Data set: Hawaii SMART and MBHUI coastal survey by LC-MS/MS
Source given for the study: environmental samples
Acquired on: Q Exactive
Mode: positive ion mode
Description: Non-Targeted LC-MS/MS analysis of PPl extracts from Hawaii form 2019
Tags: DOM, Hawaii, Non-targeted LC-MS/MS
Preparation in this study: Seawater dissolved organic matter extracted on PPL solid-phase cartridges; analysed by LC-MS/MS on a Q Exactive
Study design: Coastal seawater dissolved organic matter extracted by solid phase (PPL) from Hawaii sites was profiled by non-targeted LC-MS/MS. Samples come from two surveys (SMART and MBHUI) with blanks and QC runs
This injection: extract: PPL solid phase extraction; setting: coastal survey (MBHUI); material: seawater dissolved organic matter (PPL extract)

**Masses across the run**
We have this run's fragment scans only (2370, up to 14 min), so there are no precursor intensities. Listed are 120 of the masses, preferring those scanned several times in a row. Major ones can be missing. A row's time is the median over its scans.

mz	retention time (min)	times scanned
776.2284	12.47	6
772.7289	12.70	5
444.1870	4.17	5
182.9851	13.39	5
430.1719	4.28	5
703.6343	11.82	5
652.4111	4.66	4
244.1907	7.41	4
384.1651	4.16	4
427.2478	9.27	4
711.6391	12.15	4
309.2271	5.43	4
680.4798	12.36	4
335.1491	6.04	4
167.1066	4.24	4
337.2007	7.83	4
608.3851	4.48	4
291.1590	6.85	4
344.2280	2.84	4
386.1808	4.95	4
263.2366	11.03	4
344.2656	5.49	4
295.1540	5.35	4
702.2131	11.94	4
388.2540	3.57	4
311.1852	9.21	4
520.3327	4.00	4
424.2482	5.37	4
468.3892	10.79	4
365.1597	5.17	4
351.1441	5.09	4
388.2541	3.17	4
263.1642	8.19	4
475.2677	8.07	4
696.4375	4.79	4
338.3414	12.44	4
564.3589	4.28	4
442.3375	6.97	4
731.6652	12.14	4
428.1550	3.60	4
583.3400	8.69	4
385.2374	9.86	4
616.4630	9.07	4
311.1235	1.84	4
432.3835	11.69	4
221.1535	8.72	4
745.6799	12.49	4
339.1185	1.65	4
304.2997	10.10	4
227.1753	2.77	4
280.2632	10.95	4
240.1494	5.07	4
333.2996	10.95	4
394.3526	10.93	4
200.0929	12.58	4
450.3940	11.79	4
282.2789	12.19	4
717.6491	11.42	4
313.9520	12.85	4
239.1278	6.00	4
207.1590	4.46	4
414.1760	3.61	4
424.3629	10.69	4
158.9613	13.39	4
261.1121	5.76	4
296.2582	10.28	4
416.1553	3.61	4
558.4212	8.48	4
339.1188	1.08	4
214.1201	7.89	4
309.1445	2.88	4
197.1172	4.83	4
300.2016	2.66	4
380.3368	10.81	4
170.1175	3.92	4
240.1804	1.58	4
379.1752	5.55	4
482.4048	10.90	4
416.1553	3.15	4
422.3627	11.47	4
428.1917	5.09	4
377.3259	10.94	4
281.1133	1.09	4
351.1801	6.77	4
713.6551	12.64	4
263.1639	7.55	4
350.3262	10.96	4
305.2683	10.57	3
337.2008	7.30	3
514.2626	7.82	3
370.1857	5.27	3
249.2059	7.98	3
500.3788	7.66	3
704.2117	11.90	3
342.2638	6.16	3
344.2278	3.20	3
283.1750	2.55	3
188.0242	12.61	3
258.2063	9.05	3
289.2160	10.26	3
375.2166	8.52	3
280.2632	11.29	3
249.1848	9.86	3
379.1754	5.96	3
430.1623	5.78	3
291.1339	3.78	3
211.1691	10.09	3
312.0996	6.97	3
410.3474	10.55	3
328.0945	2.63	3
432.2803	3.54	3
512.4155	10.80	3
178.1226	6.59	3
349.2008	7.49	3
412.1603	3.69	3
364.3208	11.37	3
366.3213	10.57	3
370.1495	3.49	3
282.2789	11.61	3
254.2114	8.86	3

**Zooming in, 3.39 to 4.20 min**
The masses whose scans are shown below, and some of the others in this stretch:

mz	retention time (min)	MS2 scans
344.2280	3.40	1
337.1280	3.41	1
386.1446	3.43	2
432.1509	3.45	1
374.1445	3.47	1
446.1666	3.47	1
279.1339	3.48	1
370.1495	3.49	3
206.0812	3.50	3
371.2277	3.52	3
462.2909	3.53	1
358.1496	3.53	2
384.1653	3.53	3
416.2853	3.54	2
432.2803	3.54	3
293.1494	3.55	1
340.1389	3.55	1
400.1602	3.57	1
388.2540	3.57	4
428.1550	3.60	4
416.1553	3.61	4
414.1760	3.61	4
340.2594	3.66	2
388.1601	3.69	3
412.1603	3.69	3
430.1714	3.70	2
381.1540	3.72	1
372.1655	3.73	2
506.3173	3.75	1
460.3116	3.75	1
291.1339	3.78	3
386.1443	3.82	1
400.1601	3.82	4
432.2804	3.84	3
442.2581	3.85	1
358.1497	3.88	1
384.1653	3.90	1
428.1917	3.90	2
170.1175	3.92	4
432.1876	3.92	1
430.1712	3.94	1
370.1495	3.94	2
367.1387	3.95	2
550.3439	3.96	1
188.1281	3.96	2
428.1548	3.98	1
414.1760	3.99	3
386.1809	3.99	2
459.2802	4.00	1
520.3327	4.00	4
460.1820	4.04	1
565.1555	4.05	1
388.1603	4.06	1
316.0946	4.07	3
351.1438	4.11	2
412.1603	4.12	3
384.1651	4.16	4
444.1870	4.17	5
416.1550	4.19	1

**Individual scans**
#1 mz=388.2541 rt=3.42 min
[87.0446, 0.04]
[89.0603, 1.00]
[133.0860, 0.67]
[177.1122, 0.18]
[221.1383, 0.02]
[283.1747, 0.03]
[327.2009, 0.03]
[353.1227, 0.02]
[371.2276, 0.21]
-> [M+NH4]+ of C16H34O9: Octaethylene glycol, OCCOCCOCCOCCOCCOCCOCCOCCO. Class: Organooxygen compounds.
Structure candidates for C16H34O9 [M+NH4]+, most likely first:
- Octaethylene glycol, OCCOCCOCCOCCOCCOCCOCCOCCO 0.91
- something else 0.09
Assigned peaks:
- 371.2276 = C16H35O9+ (NH3 lost)
- 177.1122 = C8H17O4+ from *CCOCCOCCOCCO
- 89.0603 = C4H9O2+ from *CCOCCO
- 87.0446 = C4H7O2+

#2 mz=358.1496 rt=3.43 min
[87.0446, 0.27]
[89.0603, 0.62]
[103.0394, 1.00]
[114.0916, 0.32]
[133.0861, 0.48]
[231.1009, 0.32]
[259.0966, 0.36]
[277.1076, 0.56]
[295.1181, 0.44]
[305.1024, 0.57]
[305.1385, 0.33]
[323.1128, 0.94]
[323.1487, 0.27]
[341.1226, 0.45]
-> Ion formula C16H24NO8+; adduct and structure open.
Assigned peaks:
- 323.1128 = C16H19O7+ (H2O + NH3 lost)
- 305.1024 = C16H17O6+ (2 H2O + NH3 lost)
- 295.1181 = C15H19O6+ (CH5NO2 lost)
- 277.1076 = C15H17O5+
- 259.0966 = C15H15O4+
- 103.0394 = C4H7O3+
- 89.0603 = C4H9O2+
- 87.0446 = C4H7O2+

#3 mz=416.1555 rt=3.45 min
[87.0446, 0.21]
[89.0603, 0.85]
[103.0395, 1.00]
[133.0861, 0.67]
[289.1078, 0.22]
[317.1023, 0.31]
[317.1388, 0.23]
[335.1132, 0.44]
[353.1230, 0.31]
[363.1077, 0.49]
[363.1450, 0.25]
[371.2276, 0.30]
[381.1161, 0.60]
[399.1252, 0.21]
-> Ion C18H26NO10+, likely [M+NH4]+ of C18H22O10; structure open.
Assigned peaks:
- 363.1077 = C18H19O8+ (2 H2O + NH3 lost)
- 353.1230 = C17H21O8+ (CH5NO2 lost)
- 335.1132 = C17H19O7+
- 317.1023 = C17H17O6+
- 289.1078 = C16H17O5+
- 103.0395 = C4H7O3+
- 89.0603 = C4H9O2+
- 87.0446 = C4H7O2+

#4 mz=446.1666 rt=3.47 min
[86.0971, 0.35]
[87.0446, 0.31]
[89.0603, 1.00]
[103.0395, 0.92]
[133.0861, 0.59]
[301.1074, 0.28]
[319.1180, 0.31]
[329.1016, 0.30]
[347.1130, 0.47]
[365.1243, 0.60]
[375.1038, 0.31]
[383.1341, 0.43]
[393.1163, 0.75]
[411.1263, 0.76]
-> Ion formula C19H28NO11+; adduct and structure open.
Assigned peaks:
- 383.1341 = C18H23O9+ (CH5NO2 lost)
- 365.1243 = C18H21O8+
- 347.1130 = C18H19O7+
- 329.1016 = C18H17O6+
- 319.1180 = C17H19O6+
- 301.1074 = C17H17O5+
- 103.0395 = C4H7O3+
- 89.0603 = C4H9O2+
- 87.0446 = C4H7O2+

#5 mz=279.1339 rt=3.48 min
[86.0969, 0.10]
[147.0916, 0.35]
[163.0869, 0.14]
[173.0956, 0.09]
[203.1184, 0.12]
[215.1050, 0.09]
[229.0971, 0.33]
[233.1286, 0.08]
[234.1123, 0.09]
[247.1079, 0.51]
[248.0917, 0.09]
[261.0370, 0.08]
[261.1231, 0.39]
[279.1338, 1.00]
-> Ion formula C14H19N2O4+; adduct and structure open.
Assigned peaks:
- 279.1338 = C14H19N2O4+ (precursor)
- 261.1231 = C14H17N2O3+ (H2O lost)
- 248.0917 = C13H14NO4+ (CH5N lost)
- 247.1079 = C13H15N2O3+ (CH4O lost)
- 234.1123 = C13H16NO3+ (CH3NO lost)
- 233.1286 = C13H17N2O2+ (CH2O2 lost)
- 229.0971 = C13H13N2O2+
- 203.1184 = C12H15N2O+ (C2H4O3 lost)
- 173.0956 = C12H13O+ (C2H6N2O3 lost)
- 163.0869 = C9H11N2O+ (C5H8O3 lost)
- 147.0916 = C9H11N2+ (C5H8O4 lost)
- 86.0969 = C5H12N+ (C9H7NO4 lost)

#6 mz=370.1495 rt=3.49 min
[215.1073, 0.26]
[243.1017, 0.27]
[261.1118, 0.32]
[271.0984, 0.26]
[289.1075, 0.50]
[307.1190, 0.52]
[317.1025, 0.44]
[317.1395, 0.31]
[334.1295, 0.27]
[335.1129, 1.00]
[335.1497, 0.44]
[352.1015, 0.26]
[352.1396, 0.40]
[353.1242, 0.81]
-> Ion formula C17H24NO8+; adduct and structure open.
Assigned peaks:
- 353.1242 = C17H21O8+ (NH3 lost)
- 352.1396 = C17H22NO7+ (H2O lost)
- 335.1129 = C17H19O7+ (H2O + NH3 lost)
- 334.1295 = C17H20NO6+ (2 H2O lost)
- 317.1025 = C17H17O6+ (2 H2O + NH3 lost)
- 307.1190 = C16H19O6+ (CH5NO2 lost)
- 289.1075 = C16H17O5+
- 261.1118 = C15H17O4+ (C2H7NO4 lost)
- 243.1017 = C15H15O3+
- 215.1073 = C14H15O2+ (C3H9NO6 lost)

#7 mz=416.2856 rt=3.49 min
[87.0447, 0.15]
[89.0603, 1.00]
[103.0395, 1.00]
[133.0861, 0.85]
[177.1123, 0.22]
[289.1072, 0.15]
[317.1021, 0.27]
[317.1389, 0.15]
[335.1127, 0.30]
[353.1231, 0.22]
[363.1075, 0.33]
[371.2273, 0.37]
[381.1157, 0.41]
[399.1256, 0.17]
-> Ion C18H42NO9+, likely [M+NH4]+ of C18H38O9; structure open. Class: Organooxygen compounds.
Assigned peaks:
- 371.2273 = C16H35O9+ (C2H7N lost)
- 177.1123 = C8H17O4+
- 103.0395 = C4H7O3+
- 89.0603 = C4H9O2+
- 87.0447 = C4H7O2+

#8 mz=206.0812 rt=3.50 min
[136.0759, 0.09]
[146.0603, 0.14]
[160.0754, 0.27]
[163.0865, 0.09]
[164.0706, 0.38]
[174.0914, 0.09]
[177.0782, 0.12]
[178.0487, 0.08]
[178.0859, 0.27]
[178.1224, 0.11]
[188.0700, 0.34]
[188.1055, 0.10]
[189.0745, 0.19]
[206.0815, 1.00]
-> Ion formula C11H12NO3+; adduct and structure open.
Assigned peaks:
- 206.0815 = C11H12NO3+ (precursor)
- 188.0700 = C11H10NO2+ (H2O lost)
- 178.0859 = C10H12NO2+ (CO lost)
- 177.0782 = C10H11NO2+•
- 164.0706 = C9H10NO2+ (C2H2O lost)
- 160.0754 = C10H10NO+ (CH2O2 lost)
- 146.0603 = C9H8NO+ (C2H4O2 lost)
- 136.0759 = C8H10NO+ (C3H2O2 lost)

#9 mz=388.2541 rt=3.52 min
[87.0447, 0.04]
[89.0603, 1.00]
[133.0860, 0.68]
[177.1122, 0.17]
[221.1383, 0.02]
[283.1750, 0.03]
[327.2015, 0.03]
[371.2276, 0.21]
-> [M+NH4]+ of C16H34O9: Octaethylene glycol, OCCOCCOCCOCCOCCOCCOCCOCCO. Class: Organooxygen compounds.
Structure candidates for C16H34O9 [M+NH4]+, most likely first:
- Octaethylene glycol, OCCOCCOCCOCCOCCOCCOCCOCCO 0.91
- something else 0.09
Assigned peaks:
- 371.2276 = C16H35O9+ (NH3 lost)
- 177.1122 = C8H17O4+ from *CCOCCOCCOCCO
- 89.0603 = C4H9O2+ from *CCOCCO

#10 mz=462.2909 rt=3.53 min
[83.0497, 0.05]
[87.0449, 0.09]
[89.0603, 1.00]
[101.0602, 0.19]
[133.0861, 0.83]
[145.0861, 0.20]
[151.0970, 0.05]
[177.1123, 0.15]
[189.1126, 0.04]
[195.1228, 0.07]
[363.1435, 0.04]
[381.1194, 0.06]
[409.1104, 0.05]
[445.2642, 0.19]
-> Ion C19H44NO11+, likely [M+NH4]+ of C19H40O11; structure open.
Assigned peaks:
- 445.2642 = C19H41O11+ (NH3 lost)
- 195.1228 = C8H19O5+
- 189.1126 = C9H17O4+
- 177.1123 = C8H17O4+
- 151.0970 = C6H15O4+
- 101.0602 = C5H9O2+
- 89.0603 = C4H9O2+
- 87.0449 = C4H7O2+
- 83.0497 = C5H7O+

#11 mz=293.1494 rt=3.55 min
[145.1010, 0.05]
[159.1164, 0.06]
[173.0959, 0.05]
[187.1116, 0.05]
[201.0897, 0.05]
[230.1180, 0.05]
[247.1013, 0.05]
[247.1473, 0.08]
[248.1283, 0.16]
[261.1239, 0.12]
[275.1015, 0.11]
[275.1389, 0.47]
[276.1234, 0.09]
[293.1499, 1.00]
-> Ion C15H21N2O4+, likely [M+H]+ of C15H20N2O4; structure open.
Structure candidates for C15H20N2O4 [M+H]+, most likely first:
- Bripiodionen, CC(C)C1OC(=C2C(=O)C(CC(N)=O)N=C2O)C=CC1C 0.06
- Epiderstatin, CC1CC(C)C(O)=NC1=CC(=O)CC1CC(=O)N=C(O)C1 0.05
- something else 0.89
Assigned peaks:
- 293.1499 = C15H21N2O4+ (precursor)
- 276.1234 = C15H18NO4+ (NH3 lost)
- 275.1389 = C15H19N2O3+ (H2O lost)
- 261.1239 = C14H17N2O3+ (CH4O lost)
- 248.1283 = C14H18NO3+ (CH3NO lost)
- 230.1180 = C14H16NO2+ (CH5NO2 lost)
- 187.1116 = C13H15O+ (C2H6N2O3 lost)
- 173.0959 = C12H13O+ (C3H8N2O3 lost)
- 159.1164 = C12H15+ (C3H6N2O4 lost)

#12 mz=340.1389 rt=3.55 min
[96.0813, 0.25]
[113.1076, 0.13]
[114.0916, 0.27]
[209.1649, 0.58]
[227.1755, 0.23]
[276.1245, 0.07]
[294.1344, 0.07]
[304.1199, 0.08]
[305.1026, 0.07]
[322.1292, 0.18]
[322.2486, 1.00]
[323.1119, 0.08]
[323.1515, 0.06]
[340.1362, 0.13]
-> Ion formula C16H22NO7+; adduct and structure open. This ion alone may not settle the call.

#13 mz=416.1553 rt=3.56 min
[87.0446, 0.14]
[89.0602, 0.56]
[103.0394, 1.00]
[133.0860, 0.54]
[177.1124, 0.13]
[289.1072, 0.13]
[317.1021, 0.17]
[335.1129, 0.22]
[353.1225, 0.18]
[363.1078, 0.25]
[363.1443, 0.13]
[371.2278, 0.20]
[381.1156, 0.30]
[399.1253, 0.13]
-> Ion C18H26NO10+, likely [M+NH4]+ of C18H22O10; structure open.
Assigned peaks:
- 363.1078 = C18H19O8+ (2 H2O + NH3 lost)
- 335.1129 = C17H19O7+
- 317.1021 = C17H17O6+
- 289.1072 = C16H17O5+
- 177.1124 = C8H17O4+
- 103.0394 = C4H7O3+
- 89.0602 = C4H9O2+
- 87.0446 = C4H7O2+

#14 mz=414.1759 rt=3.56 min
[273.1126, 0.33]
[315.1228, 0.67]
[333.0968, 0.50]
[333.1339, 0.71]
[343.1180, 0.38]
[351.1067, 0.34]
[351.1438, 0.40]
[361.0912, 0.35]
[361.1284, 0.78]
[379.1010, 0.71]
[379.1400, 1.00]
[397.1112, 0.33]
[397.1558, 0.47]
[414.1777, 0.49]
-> Ion C19H28NO9+, likely [M+NH4]+ of C19H24O9; structure open.
Assigned peaks:
- 414.1777 = C19H28NO9+ (precursor)
- 379.1400 = C19H23O8+ (H2O + NH3 lost)
- 361.1284 = C19H21O7+ (2 H2O + NH3 lost)
- 351.1438 = C18H23O7+ (CH5NO2 lost)
- 343.1180 = C19H19O6+
- 333.1339 = C18H21O6+
- 333.0968 = C17H17O7+
- 315.1228 = C18H19O5+
- 273.1126 = C16H17O4+

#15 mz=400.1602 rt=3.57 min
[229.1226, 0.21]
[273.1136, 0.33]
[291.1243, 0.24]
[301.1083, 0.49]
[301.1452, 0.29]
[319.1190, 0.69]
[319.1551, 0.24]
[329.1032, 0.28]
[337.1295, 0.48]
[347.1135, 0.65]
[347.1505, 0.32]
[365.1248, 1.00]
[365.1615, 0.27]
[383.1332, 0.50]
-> Ion C18H26NO9+, likely [M+NH4]+ of C18H22O9; structure open.
Assigned peaks:
- 383.1332 = C18H23O9+ (NH3 lost)
- 365.1248 = C18H21O8+ (H2O + NH3 lost)
- 347.1135 = C18H19O7+ (2 H2O + NH3 lost)
- 337.1295 = C17H21O7+ (CH5NO2 lost)
- 329.1032 = C18H17O6+
- 319.1190 = C17H19O6+
- 301.1083 = C17H17O5+
- 273.1136 = C16H17O4+
- 229.1226 = C15H17O2+ (C3H9NO7 lost)

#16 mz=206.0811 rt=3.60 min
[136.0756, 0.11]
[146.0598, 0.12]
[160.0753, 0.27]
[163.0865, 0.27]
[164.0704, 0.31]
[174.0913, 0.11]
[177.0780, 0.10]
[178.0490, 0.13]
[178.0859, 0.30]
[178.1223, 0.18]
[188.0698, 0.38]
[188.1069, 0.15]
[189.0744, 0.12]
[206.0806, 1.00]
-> Ion formula C11H12NO3+; adduct and structure open.
Assigned peaks:
- 206.0806 = C11H12NO3+ (precursor)
- 178.0859 = C10H12NO2+ (CO lost)
- 177.0780 = C10H11NO2+•
- 164.0704 = C9H10NO2+ (C2H2O lost)
- 160.0753 = C10H10NO+ (CH2O2 lost)
- 146.0598 = C9H8NO+ (C2H4O2 lost)
- 136.0756 = C8H10NO+ (C3H2O2 lost)

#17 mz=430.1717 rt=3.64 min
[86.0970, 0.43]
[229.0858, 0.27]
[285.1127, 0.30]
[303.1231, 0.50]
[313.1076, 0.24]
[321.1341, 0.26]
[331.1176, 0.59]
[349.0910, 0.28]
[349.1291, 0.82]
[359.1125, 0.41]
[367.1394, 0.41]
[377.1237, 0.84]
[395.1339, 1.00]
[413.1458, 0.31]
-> Ion formula C19H28NO10+; adduct and structure open.
Assigned peaks:
- 413.1458 = C19H25O10+ (NH3 lost)
- 395.1339 = C19H23O9+ (H2O + NH3 lost)
- 377.1237 = C19H21O8+ (2 H2O + NH3 lost)
- 367.1394 = C18H23O8+ (CH5NO2 lost)
- 359.1125 = C19H19O7+
- 349.1291 = C18H21O7+
- 331.1176 = C18H19O6+
- 321.1341 = C17H21O6+ (C2H7NO4 lost)
- 313.1076 = C18H17O5+
- 303.1231 = C17H19O5+
- 285.1127 = C17H17O4+
- 229.0858 = C14H13O3+

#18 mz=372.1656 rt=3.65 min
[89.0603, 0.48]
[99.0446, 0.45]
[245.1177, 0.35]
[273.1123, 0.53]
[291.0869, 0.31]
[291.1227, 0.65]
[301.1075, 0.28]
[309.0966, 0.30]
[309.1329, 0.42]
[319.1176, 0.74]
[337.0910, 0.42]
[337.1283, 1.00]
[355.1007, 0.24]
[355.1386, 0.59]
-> Ion C17H26NO8+, likely [M+NH4]+ of C17H22O8; structure open.
Assigned peaks:
- 355.1386 = C17H23O8+ (NH3 lost)
- 337.1283 = C17H21O7+ (H2O + NH3 lost)
- 319.1176 = C17H19O6+ (2 H2O + NH3 lost)
- 309.1329 = C16H21O6+ (CH5NO2 lost)
- 309.0966 = C15H17O7+
- 301.1075 = C17H17O5+
- 291.1227 = C16H19O5+
- 291.0869 = C15H15O6+
- 273.1123 = C16H17O4+
- 245.1177 = C15H17O3+
- 99.0446 = C5H7O2+
- 89.0603 = C4H9O2+

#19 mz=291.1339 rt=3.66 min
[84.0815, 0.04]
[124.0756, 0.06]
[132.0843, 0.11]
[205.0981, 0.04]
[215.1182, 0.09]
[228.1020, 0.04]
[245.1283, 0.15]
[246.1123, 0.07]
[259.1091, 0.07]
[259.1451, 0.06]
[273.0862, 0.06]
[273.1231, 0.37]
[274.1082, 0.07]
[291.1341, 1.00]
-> Ion formula C15H19N2O4+; adduct and structure open.
Assigned peaks:
- 291.1341 = C15H19N2O4+ (precursor)
- 274.1082 = C15H16NO4+ (NH3 lost)
- 273.1231 = C15H17N2O3+ (H2O lost)
- 259.1091 = C14H15N2O3+ (CH4O lost)
- 246.1123 = C14H16NO3+ (CH3NO lost)
- 245.1283 = C14H17N2O2+ (CH2O2 lost)
- 228.1020 = C14H14NO2+ (CH5NO2 lost)
- 215.1182 = C13H15N2O+ (C2H4O3 lost)
- 205.0981 = C11H13N2O2+ (C4H6O2 lost)
- 124.0756 = C7H10NO+ (C8H9NO3 lost)
- 84.0815 = C5H10N+

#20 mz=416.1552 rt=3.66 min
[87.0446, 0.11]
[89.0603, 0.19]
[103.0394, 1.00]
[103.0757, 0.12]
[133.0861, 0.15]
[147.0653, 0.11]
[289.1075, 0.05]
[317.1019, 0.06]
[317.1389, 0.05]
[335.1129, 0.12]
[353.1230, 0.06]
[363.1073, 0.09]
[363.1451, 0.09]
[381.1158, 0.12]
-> Ion C18H26NO10+, likely [M+NH4]+ of C18H22O10; structure open.
Assigned peaks:
- 363.1073 = C18H19O8+ (2 H2O + NH3 lost)
- 353.1230 = C17H21O8+ (CH5NO2 lost)
- 335.1129 = C17H19O7+
- 317.1019 = C17H17O6+
- 289.1075 = C16H17O5+
- 147.0653 = C6H11O4+
- 103.0757 = C5H11O2+
- 103.0394 = C4H7O3+
- 89.0603 = C4H9O2+
- 87.0446 = C4H7O2+

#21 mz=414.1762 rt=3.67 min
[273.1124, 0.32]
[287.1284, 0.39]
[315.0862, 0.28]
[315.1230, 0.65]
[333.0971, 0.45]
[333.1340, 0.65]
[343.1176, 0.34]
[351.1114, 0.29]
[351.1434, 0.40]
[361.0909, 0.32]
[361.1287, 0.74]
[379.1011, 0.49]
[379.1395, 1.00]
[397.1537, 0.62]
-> Ion C19H28NO9+, likely [M+NH4]+ of C19H24O9; structure open.
Assigned peaks:
- 379.1395 = C19H23O8+ (H2O + NH3 lost)
- 361.1287 = C19H21O7+ (2 H2O + NH3 lost)
- 343.1176 = C19H19O6+
- 333.1340 = C18H21O6+
- 333.0971 = C17H17O7+
- 315.1230 = C18H19O5+
- 315.0862 = C17H15O6+
- 287.1284 = C17H19O4+
- 273.1124 = C16H17O4+

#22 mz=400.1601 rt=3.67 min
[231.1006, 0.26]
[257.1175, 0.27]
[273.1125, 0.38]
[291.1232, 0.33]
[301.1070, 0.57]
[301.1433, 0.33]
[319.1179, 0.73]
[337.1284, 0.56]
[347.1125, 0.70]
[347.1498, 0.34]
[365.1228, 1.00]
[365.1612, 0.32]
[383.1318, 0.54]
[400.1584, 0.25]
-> Ion formula C18H26NO9+; adduct and structure open.
Assigned peaks:
- 400.1584 = C18H26NO9+ (precursor)
- 365.1228 = C18H21O8+ (H2O + NH3 lost)
- 347.1125 = C18H19O7+ (2 H2O + NH3 lost)
- 337.1284 = C17H21O7+ (CH5NO2 lost)
- 319.1179 = C17H19O6+
- 301.1070 = C17H17O5+
- 291.1232 = C16H19O5+ (C2H7NO4 lost)
- 273.1125 = C16H17O4+
- 257.1175 = C16H17O3+

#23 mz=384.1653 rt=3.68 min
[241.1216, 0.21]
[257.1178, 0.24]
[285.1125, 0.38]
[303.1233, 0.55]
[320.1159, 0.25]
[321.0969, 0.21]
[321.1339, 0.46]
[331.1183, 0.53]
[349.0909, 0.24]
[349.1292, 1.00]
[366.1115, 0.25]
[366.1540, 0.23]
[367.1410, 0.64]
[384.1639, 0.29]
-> Ion C18H26NO8+, likely [M+NH4]+ of C18H22O8; structure open.
Assigned peaks:
- 384.1639 = C18H26NO8+ (precursor)
- 349.1292 = C18H21O7+ (H2O + NH3 lost)
- 331.1183 = C18H19O6+ (2 H2O + NH3 lost)
- 321.1339 = C17H21O6+ (CH5NO2 lost)
- 321.0969 = C16H17O7+
- 303.1233 = C17H19O5+
- 285.1125 = C17H17O4+
- 257.1178 = C16H17O3+

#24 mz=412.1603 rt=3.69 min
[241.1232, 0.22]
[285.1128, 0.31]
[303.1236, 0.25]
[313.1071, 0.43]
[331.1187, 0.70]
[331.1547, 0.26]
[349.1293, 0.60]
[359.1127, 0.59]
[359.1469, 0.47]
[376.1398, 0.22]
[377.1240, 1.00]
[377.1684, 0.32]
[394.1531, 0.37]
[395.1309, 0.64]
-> Ion formula C19H26NO9+; adduct and structure open.
Assigned peaks:
- 377.1240 = C19H21O8+ (H2O + NH3 lost)
- 376.1398 = C19H22NO7+ (2 H2O lost)
- 359.1127 = C19H19O7+ (2 H2O + NH3 lost)
- 349.1293 = C18H21O7+ (CH5NO2 lost)
- 331.1187 = C18H19O6+
- 313.1071 = C18H17O5+
- 303.1236 = C17H19O5+ (C2H7NO4 lost)
- 285.1128 = C17H17O4+
- 241.1232 = C16H17O2+ (C3H9NO7 lost)

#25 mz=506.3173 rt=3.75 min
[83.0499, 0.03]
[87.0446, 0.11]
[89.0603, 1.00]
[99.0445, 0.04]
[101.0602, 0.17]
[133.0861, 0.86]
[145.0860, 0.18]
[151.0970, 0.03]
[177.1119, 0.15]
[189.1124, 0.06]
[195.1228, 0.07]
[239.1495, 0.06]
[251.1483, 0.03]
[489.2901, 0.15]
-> Ion C21H48NO12+, likely [M+NH4]+ of C21H44O12; structure open.
Structure candidates for C21H44O12 [M+NH4]+, most likely first:
- OCCOCCOCCOCCOCCOCC(O)COCCOCCOCCOCCO (in silico) 0.06
- OCCOCCOCCOCCOCCOCCOCC(O)COCCOCCOCCO (in silico) 0.06
- something else 0.88
Assigned peaks:
- 489.2901 = C21H45O12+ (NH3 lost)
- 239.1495 = C10H23O6+
- 195.1228 = C8H19O5+
- 189.1124 = C9H17O4+
- 177.1119 = C8H17O4+
- 101.0602 = C5H9O2+
- 89.0603 = C4H9O2+
- 87.0446 = C4H7O2+

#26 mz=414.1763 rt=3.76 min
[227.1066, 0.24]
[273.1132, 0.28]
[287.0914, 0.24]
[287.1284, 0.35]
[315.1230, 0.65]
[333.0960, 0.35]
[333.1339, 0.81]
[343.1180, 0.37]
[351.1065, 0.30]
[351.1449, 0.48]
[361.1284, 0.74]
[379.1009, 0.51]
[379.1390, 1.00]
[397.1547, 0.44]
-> Ion C19H28NO9+, likely [M+NH4]+ of C19H24O9; structure open.
Assigned peaks:
- 379.1390 = C19H23O8+ (H2O + NH3 lost)
- 361.1284 = C19H21O7+ (2 H2O + NH3 lost)
- 351.1449 = C18H23O7+ (CH5NO2 lost)
- 343.1180 = C19H19O6+
- 333.1339 = C18H21O6+
- 315.1230 = C18H19O5+
- 287.1284 = C17H19O4+
- 287.0914 = C16H15O5+
- 273.1132 = C16H17O4+
- 227.1066 = C15H15O2+

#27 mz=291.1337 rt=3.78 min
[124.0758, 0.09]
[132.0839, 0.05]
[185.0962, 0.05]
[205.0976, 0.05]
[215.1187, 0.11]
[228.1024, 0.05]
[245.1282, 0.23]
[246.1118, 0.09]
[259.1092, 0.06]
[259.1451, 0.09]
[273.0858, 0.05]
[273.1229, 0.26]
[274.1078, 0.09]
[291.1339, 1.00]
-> Ion formula C15H19N2O4+; adduct and structure open.
Assigned peaks:
- 291.1339 = C15H19N2O4+ (precursor)
- 274.1078 = C15H16NO4+ (NH3 lost)
- 259.1092 = C14H15N2O3+ (CH4O lost)
- 245.1282 = C14H17N2O2+ (CH2O2 lost)
- 228.1024 = C14H14NO2+ (CH5NO2 lost)
- 215.1187 = C13H15N2O+ (C2H4O3 lost)
- 205.0976 = C11H13N2O2+ (C4H6O2 lost)
- 185.0962 = C13H13O+ (C2H6N2O3 lost)
- 124.0758 = C7H10NO+ (C8H9NO3 lost)

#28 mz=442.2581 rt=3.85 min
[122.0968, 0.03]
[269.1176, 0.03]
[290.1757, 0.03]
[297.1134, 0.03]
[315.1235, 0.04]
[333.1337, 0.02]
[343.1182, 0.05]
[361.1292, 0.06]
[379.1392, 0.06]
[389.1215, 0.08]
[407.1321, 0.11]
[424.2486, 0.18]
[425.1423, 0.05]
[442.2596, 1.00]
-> Best ion formula, uncertain: C26H36NO5+.

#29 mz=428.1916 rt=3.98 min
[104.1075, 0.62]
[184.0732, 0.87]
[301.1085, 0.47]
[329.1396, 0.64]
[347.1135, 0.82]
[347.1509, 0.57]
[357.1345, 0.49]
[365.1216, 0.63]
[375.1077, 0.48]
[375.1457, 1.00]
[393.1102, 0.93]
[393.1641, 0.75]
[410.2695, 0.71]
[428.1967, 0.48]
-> Low-mass fragments fit 104.1075 C5H14NO+. Commonly read as 104.1075 (choline), though other structures fit. No confident formula. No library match.

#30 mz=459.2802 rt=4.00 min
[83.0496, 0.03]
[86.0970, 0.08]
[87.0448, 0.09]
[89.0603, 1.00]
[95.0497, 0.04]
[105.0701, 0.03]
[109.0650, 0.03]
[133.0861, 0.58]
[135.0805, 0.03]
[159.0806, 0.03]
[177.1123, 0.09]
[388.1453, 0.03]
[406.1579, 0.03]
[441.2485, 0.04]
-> Likely decaethylene glycol, OCCOCCOCCOCCOCCOCCOCCOCCOCCOCCO (C20H42O11, [M+H]+). Class: Organooxygen compounds.
Structure candidates for C20H42O11 [M+H]+, most likely first:
- decaethylene glycol, OCCOCCOCCOCCOCCOCCOCCOCCOCCOCCO 0.86
- something else 0.14
Assigned peaks:
- 177.1123 = C8H17O4+ from *CCOCCOCCOCCO
- 89.0603 = C4H9O2+ from *CCOCCO
- 87.0448 = C4H7O2+

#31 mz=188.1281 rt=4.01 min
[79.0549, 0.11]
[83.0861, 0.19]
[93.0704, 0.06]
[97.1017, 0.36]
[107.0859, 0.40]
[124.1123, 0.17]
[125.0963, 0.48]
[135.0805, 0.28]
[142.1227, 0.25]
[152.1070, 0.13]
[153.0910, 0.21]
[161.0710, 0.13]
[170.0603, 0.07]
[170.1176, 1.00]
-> Tentatively 9-amino-9-oxononanoic acid, NC(=O)CCCCCCCC(=O)O (C9H17NO3, [M+H]+). Class: Fatty Acyls.
Structure candidates for C9H17NO3 [M+H]+, most likely first:
- 9-amino-9-oxononanoic acid, NC(=O)CCCCCCCC(=O)O 0.53
- 8-amino-7-oxononanoic acid, CC(N)C(=O)CCCCCC(=O)O 0.07
- 8-amino-2-methyl-8-oxooctanoic acid, CC(CCCCCC(N)=O)C(=O)O 0.05
- something else 0.35
Assigned peaks:
- 170.1176 = C9H16NO2+ (H2O lost)
- 153.0910 = C9H13O2+ (H2O + NH3 lost)
- 152.1070 = C9H14NO+ (2 H2O lost)
- 142.1227 = C8H16NO+ (CH2O2 lost)
- 135.0805 = C9H11O+ (2 H2O + NH3 lost)
- 125.0963 = C8H13O+ (CH5NO2 lost)
- 124.1123 = C8H14N+ (CH2O2 + H2O lost)
- 107.0859 = C8H11+
- 97.1017 = C7H13+ (C2H5NO3 lost)
- 93.0704 = C7H9+
- 83.0861 = C6H11+ (C3H7NO3 lost)
- 79.0549 = C6H7+

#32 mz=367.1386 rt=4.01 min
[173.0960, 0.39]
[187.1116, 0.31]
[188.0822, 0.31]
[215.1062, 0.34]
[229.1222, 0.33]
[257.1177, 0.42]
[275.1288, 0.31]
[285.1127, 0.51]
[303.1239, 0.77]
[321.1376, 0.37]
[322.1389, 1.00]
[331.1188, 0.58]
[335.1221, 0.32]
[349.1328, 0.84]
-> Precursor loses 2 H2O to 331.1188, CH2O2 + H2O to 303.1239. No confident formula. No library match.

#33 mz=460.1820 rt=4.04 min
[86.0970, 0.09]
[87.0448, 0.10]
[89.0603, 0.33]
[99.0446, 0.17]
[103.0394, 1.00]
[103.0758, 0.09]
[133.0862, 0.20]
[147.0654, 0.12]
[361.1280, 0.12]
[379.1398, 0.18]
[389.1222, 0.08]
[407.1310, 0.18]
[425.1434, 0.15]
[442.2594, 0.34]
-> Best ion formula, uncertain: C20H30NO11+.
Assigned peaks:
- 379.1398 = C19H23O8+
- 361.1280 = C19H21O7+
- 147.0654 = C6H11O4+
- 103.0758 = C5H11O2+
- 103.0394 = C4H7O3+
- 99.0446 = C5H7O2+
- 89.0603 = C4H9O2+
- 87.0448 = C4H7O2+

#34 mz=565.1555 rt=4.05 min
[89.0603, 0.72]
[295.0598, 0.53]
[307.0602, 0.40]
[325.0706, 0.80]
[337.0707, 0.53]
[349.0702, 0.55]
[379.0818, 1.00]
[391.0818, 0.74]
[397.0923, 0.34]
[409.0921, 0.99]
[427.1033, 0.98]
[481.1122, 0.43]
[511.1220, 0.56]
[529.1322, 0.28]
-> Low-mass fragments fit 89.0603 C4H9O2+. Commonly read as 89.0603 (polyethylene glycol unit), though other structures fit. Ranked ion formulas (unconfirmed): C27H25N4O10+, score 0.10. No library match.

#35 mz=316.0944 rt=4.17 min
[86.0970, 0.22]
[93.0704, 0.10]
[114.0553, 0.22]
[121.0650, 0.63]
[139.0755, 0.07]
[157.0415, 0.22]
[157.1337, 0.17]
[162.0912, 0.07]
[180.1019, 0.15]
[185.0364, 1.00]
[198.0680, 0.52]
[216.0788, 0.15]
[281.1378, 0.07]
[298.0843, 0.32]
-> Precursor loses H2O to 298.0843. Ranked ion formulas (unconfirmed): C13H19NO6P+, score 0.87. If right, neutral C13H18NO6P, [M+H]+. If C13H19NO6P+: peaks explained: 298.0843 C13H17NO5P+, 216.0788 C9H15NO3P+, 185.0364 C8H10O3P+, 180.1019 C10H14NO2+, 162.0912 C10H12NO+, 139.0755 C8H11O2+, 121.0650 C8H9O+, 114.0553 C5H8NO2+, 93.0704 C7H9+, 86.0970 C5H12N+. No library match.

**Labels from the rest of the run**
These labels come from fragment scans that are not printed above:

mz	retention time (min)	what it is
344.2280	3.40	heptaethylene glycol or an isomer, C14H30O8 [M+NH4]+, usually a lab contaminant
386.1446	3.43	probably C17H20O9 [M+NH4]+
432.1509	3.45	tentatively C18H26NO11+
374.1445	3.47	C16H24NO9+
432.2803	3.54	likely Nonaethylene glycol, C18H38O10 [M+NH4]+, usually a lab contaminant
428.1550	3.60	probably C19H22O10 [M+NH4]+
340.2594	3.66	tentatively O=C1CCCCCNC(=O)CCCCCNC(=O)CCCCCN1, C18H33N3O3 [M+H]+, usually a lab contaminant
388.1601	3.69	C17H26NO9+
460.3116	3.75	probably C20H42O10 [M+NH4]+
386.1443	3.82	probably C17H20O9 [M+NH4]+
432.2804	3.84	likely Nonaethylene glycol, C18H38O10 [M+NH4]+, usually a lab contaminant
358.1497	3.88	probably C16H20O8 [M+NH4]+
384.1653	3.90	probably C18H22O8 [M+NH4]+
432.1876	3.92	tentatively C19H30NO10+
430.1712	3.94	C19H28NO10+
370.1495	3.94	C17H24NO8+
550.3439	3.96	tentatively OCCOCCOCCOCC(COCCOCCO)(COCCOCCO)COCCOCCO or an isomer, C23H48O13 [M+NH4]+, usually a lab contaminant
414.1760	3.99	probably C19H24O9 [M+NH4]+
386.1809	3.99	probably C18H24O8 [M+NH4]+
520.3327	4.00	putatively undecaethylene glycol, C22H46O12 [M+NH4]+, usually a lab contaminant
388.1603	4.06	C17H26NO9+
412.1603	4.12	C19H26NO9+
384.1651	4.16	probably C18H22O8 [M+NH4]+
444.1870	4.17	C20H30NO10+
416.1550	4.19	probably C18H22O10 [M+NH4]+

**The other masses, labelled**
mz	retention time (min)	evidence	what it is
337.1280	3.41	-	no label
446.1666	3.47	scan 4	C19H28NO11+
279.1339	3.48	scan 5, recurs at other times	C14H19N2O4+ (perhaps background, or a peak's tail)
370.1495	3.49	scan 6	C17H24NO8+
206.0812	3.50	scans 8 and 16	C11H12NO3+
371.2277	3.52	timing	probably [M+H]+ of the molecule that gives 388.2540 (Octaethylene glycol), usually a lab contaminant
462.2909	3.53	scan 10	probably C19H40O11 [M+NH4]+
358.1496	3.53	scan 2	C16H24NO8+
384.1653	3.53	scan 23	probably C18H22O8 [M+NH4]+
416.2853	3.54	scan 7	probably C18H38O9 [M+NH4]+
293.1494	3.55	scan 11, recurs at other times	probably C15H20N2O4 [M+H]+ (perhaps background, or a peak's tail)
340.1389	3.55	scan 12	probably C16H22NO7+
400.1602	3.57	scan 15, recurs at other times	probably C18H22O9 [M+NH4]+ (perhaps background, or a peak's tail)
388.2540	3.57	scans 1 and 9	Octaethylene glycol, C16H34O9 [M+NH4]+, usually a lab contaminant
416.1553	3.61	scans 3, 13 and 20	probably C18H22O10 [M+NH4]+
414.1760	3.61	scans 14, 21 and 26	probably C19H24O9 [M+NH4]+
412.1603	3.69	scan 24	C19H26NO9+
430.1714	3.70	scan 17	C19H28NO10+
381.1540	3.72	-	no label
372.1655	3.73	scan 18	probably C17H22O8 [M+NH4]+
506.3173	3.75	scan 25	probably C21H44O12 [M+NH4]+
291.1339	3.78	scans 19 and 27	C15H19N2O4+
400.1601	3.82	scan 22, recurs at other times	C18H26NO9+ (perhaps background, or a peak's tail)
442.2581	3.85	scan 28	tentatively C26H36NO5+
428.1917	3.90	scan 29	no label
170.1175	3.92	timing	probably [M+H-H2O]+ of the molecule that gives 188.1281 (tentatively 9-amino-9-oxononanoic acid)
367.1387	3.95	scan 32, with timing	probably [M+H]+ of the molecule that gives 384.1653 (C18H22O8)
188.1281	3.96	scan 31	tentatively 9-amino-9-oxononanoic acid, C9H17NO3 [M+H]+
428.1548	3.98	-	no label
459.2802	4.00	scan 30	likely decaethylene glycol, C20H42O11 [M+H]+, usually a lab contaminant
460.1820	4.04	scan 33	tentatively C20H30NO11+
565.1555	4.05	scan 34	no label
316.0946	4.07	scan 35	no label
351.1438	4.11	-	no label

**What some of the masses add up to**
- At 3.57 min, 2 masses probably come from one molecule, Octaethylene glycol (C16H34O9), usually a lab contaminant: 388.2540 [M+NH4]+ and 371.2277 [M+H]+.
- At 3.90 min, 2 masses probably come from one molecule, C18H22O8: 384.1653 [M+NH4]+ and 367.1387 [M+H]+.
- At 3.96 min, 2 masses probably come from one molecule, tentatively 9-amino-9-oxononanoic acid (C9H17NO3): 188.1281 [M+H]+ and 170.1175 [M+H-H2O]+.